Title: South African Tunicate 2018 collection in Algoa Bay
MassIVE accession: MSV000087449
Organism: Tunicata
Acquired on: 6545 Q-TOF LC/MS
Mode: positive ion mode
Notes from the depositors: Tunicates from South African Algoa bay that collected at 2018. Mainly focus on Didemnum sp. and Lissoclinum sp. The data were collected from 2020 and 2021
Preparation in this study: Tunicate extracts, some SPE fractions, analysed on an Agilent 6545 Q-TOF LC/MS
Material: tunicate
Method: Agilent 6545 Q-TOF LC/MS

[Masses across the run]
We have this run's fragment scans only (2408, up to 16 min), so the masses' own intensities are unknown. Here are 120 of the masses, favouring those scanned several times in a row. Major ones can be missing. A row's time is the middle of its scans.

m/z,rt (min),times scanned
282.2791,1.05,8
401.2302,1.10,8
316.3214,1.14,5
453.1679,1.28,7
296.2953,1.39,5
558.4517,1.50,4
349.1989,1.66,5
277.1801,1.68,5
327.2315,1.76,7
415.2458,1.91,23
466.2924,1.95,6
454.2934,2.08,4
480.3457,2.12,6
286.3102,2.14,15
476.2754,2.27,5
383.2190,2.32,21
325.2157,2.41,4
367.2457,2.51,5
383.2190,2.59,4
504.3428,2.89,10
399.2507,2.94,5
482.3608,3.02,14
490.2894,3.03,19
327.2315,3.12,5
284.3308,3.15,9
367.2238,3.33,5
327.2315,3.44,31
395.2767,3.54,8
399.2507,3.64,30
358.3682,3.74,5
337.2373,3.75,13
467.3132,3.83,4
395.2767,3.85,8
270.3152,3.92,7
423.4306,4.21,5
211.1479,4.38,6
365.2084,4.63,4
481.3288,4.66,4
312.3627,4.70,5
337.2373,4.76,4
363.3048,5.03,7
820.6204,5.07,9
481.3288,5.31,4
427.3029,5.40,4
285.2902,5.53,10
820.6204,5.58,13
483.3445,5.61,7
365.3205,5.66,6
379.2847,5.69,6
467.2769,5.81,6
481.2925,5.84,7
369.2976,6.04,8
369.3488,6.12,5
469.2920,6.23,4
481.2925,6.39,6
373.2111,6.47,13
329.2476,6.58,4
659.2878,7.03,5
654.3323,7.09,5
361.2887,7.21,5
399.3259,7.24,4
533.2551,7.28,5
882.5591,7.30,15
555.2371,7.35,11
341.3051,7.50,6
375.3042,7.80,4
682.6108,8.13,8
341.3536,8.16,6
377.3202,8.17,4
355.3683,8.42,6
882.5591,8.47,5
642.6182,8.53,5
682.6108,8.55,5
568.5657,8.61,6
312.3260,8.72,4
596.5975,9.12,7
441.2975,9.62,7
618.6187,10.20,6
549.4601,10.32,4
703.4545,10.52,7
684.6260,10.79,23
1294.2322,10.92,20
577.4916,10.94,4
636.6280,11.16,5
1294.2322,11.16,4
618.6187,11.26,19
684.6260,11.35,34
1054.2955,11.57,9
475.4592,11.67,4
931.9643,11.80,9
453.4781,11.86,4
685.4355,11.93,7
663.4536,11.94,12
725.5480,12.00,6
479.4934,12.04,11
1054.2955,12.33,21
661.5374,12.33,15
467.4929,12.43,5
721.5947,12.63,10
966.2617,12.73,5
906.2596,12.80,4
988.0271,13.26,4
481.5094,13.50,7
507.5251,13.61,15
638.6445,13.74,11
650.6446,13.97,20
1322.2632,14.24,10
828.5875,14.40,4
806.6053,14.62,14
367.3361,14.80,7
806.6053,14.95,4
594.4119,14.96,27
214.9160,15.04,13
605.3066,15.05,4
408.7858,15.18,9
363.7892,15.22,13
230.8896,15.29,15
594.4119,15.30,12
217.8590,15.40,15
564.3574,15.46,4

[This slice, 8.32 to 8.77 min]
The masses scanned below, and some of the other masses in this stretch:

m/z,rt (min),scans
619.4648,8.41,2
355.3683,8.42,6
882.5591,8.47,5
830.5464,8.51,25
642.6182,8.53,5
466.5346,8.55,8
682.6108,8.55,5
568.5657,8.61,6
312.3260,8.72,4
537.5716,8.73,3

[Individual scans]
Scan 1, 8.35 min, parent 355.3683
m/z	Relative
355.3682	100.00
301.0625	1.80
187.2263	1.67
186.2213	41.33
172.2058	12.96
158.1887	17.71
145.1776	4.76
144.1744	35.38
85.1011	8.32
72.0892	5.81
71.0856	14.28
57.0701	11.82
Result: Assigned product ions: 186.2213 C12H28N+, 144.1744 C9H22N+, 71.0856 C5H11+. Likely formula C22H46N2O ([M+H]+, ion C22H47N2O+). Estimated probability 0.99. Likely class: Organic carbonic acids and derivatives.
Candidates for C22H46N2O [M+H]+, with the chance of each:
- 1-dodecyl-3-nonylurea, CCCCCCCCCCCCNC(=O)NCCCCCCCCC: 0.47
- other: 0.53

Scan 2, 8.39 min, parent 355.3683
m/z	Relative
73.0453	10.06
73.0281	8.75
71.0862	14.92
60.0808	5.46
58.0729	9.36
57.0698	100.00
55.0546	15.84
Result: Likely formula C22H46N2O ([M+H]+, ion C22H47N2O+). Estimated probability 0.92.

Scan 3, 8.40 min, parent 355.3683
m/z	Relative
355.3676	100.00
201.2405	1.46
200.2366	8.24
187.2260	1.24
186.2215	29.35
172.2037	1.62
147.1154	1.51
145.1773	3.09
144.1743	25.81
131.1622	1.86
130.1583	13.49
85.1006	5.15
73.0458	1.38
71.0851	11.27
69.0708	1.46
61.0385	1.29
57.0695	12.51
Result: Peaks explained: 200.2366 C13H30N+, 186.2215 C12H28N+, 144.1743 C9H22N+, 130.1583 C8H20N+, 71.0851 C5H11+, 57.0695 C4H9+. Likely formula C22H46N2O ([M+H]+, ion C22H47N2O+). Estimated probability 0.98.

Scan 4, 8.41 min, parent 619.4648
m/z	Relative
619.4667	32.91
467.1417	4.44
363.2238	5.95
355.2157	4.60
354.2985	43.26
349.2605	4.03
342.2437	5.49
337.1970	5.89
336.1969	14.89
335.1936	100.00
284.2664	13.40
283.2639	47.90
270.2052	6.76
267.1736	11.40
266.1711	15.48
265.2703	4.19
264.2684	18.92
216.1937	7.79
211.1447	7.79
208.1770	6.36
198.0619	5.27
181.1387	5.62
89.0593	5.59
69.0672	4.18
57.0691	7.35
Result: Assigned product ions: 335.1936 C16H28N2NaO4+, 283.2639 C18H35O2+. Likely formula C34H64N2O6 ([M+Na]+, ion C34H64N2NaO6+). Estimated probability 0.76.

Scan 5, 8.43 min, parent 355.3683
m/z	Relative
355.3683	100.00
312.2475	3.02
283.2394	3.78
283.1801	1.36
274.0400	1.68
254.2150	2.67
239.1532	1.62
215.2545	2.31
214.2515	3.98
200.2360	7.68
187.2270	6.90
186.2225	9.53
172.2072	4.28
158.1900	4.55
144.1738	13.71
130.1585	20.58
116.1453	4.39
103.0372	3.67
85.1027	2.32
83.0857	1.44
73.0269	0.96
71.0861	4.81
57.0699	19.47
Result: Fragment formulas: 186.2225 C12H28N+, 144.1738 C9H22N+, 130.1585 C8H20N+, 57.0699 C4H9+. Likely formula C22H46N2O ([M+H]+, ion C22H47N2O+). Estimated probability 0.95.

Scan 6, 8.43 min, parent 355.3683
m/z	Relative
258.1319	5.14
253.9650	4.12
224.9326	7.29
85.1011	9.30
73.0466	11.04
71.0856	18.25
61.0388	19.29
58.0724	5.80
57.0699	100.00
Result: Peaks explained: 85.1011 C6H13+, 71.0856 C5H11+, 57.0699 C4H9+. Likely formula C22H46N2O ([M+H]+, ion C22H47N2O+). Estimated probability 0.90.

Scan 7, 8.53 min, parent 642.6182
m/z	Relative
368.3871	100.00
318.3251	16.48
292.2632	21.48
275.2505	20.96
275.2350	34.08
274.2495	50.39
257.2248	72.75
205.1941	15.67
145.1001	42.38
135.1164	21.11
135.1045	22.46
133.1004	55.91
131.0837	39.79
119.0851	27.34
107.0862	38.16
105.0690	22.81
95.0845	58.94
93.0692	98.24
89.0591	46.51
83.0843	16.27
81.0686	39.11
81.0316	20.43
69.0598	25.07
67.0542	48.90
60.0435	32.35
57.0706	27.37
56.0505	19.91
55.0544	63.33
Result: Tentative formulas, best first: C43H80NO2+, score 0.75. Under C43H80NO2+: assigned product ions: 368.3871 C24H50NO+, 257.2248 C19H29+, 93.0692 C7H9+, 55.0544 C4H7+.

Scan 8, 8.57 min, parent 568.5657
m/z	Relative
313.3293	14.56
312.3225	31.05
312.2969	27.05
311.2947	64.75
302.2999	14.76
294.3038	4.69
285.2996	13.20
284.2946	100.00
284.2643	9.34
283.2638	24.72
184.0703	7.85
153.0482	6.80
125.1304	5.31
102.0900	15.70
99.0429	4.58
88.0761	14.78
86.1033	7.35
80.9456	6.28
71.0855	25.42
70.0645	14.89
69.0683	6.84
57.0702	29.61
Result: Fragments: 311.2947 C20H39O2+, 284.2946 C18H38NO+, 71.0855 C5H11+, 57.0702 C4H9+. The ion is C36H74NO3+. Estimated probability 0.98. Likely class: Fatty Acyls.

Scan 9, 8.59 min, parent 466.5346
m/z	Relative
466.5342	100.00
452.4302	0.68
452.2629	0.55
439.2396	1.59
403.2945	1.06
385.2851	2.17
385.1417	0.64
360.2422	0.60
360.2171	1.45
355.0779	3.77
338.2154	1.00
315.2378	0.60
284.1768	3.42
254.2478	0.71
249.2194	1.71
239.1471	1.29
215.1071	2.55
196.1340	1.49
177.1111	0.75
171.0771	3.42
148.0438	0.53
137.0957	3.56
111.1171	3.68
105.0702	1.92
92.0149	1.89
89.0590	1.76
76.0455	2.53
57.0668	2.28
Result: Best ion formula, uncertain: C32H68N+.

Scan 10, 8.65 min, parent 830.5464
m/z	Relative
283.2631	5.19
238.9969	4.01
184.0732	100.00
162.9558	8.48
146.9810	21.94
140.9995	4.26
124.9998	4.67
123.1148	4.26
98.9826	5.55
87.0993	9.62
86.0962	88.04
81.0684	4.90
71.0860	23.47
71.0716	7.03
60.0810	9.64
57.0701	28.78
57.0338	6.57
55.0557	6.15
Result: Small ions: 86.0962 C5H12N+, 71.0860 C5H11+, 60.0810 C3H10N+, 57.0701 C4H9+, 57.0338 C3H5O+.

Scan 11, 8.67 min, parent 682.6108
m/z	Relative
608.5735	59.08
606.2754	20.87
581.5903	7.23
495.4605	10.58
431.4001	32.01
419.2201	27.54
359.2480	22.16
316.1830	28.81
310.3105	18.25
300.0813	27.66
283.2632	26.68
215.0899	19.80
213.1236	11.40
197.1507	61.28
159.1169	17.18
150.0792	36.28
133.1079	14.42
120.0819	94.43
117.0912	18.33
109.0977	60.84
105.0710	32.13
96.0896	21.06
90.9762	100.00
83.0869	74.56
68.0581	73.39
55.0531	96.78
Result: Small ions: 159.1169 C12H15+, 117.0912 C6H13O2+.

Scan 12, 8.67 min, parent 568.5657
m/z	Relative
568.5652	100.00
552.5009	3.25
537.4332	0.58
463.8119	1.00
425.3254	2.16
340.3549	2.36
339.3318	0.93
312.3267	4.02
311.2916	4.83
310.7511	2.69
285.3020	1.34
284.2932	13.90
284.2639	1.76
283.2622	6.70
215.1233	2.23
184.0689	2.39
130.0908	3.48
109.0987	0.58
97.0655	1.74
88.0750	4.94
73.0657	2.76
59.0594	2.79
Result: Fragment formulas: 284.2932 C18H38NO+, 283.2622 C18H35O2+. Tentatively the lipid Cer 36:0;O2 (C36H73NO3, [M+H]+). Estimated probability 0.61.

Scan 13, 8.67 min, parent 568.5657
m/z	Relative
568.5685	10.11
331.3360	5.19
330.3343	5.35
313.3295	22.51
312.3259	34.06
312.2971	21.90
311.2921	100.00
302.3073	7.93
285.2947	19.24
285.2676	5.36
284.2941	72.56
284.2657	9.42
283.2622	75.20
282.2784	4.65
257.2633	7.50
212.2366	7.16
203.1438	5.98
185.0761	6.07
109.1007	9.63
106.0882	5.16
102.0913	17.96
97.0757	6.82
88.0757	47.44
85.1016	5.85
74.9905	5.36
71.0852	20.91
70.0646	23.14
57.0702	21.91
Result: Fragment formulas: 312.3259 C20H42NO+, 284.2941 C18H38NO+, 283.2622 C18H35O2+, 57.0702 C4H9+. The ion is C36H74NO3+. Estimated probability 0.99.

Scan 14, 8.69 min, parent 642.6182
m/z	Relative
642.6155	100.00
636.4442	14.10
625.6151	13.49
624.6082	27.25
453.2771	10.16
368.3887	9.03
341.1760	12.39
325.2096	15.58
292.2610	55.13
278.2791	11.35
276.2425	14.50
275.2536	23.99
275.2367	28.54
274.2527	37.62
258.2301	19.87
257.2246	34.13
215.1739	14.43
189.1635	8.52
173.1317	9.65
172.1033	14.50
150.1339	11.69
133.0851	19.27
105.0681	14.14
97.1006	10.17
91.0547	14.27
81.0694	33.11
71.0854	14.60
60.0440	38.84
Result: Losses from the precursor: H2O to 624.6082. Small ions: 97.1006 C7H13+, 91.0547 C7H7+, 81.0694 C6H9+, 71.0854 C5H11+, 60.0440 C2H6NO+.

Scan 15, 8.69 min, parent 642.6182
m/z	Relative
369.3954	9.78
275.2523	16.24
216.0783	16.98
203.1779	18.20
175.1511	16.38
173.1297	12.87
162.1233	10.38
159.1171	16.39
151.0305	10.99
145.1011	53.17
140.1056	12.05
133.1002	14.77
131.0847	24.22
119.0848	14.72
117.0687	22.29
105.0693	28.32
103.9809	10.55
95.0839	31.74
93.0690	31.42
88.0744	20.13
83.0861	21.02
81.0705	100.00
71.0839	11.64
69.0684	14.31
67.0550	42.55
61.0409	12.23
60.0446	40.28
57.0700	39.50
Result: Tentative formulas, best first: C43H80NO2+, score 0.80. Under C43H80NO2+: fragments: 145.1011 C11H13+, 105.0693 C8H9+, 93.0690 C7H9+, 81.0705 C6H9+, 67.0550 C5H7+, 57.0700 C4H9+.

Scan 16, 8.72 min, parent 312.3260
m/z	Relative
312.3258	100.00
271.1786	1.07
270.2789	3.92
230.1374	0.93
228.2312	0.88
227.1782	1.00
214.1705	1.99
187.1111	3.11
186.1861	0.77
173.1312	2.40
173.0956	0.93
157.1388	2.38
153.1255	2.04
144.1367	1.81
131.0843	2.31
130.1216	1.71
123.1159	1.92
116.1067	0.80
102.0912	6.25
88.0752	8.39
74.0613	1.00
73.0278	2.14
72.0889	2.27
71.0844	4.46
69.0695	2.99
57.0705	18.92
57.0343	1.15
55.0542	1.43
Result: Assigned ions: 270.2789 C17H36NO+, 123.1159 C9H15+, 102.0912 C5H12NO+, 88.0752 C4H10NO+, 69.0695 C5H9+, 57.0705 C4H9+. The ion is C20H42NO+. Possibly formed in the source. Estimated probability 0.99.

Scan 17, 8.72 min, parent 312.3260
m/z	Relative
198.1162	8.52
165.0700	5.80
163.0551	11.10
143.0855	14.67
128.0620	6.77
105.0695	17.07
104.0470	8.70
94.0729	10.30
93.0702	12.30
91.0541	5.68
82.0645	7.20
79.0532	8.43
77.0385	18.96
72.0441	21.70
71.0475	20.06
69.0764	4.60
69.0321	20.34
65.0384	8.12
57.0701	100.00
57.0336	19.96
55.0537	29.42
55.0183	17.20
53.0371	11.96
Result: Assigned ions: 72.0441 C3H6NO+, 57.0701 C4H9+, 57.0336 C3H5O+, 55.0537 C4H7+. Best ion formula, uncertain: C20H42NO+. Possibly formed in the source. Estimated probability 0.89.

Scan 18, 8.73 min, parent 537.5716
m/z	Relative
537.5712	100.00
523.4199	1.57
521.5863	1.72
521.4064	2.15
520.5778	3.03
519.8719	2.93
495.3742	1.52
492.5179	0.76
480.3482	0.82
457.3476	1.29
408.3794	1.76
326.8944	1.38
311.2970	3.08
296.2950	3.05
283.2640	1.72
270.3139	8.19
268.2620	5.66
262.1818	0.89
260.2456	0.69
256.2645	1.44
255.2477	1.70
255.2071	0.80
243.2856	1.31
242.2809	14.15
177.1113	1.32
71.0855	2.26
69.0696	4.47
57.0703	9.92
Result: Best ion formula, uncertain: C35H73N2O+. This scan alone may not settle the call.

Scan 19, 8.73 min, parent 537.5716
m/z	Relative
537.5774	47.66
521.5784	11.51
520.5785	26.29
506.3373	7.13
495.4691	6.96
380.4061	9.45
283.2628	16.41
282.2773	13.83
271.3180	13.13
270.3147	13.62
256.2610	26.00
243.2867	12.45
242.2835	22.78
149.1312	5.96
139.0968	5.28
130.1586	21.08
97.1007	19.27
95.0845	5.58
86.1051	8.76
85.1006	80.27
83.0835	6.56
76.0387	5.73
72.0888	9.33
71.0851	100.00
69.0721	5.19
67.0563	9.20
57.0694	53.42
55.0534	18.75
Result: Fragment formulas: 242.2835 C16H36N+, 130.1586 C8H20N+, 97.1007 C7H13+, 85.1006 C6H13+, 71.0851 C5H11+, 57.0694 C4H9+. Best ion formula, uncertain: C35H73N2O+. Estimated probability 0.81.

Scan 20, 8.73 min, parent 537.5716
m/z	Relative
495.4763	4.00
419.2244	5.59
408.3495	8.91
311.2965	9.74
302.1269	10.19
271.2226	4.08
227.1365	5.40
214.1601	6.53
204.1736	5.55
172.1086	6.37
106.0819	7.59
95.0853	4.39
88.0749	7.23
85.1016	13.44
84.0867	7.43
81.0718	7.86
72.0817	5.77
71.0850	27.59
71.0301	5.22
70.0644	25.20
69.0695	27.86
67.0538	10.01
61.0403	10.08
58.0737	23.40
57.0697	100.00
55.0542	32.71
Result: Fragment formulas: 57.0697 C4H9+, 55.0542 C4H7+. Best ion formula, uncertain: C35H73N2O+. Estimated probability 0.58.

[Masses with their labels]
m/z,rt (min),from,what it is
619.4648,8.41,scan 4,probably C34H64N2O6 [M+Na]+
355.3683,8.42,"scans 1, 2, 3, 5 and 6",probably C22H46N2O [M+H]+
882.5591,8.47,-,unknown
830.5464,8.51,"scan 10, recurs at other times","unknown (perhaps background, or a peak's tail)"
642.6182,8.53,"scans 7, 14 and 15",unknown
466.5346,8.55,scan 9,tentatively C32H68N+
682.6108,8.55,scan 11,unknown
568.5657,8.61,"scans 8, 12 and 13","tentatively Cer 36:0;O2, C36H73NO3 [M+H]+"
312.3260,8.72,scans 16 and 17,C20H42NO+
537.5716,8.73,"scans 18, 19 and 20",tentatively C35H73N2O+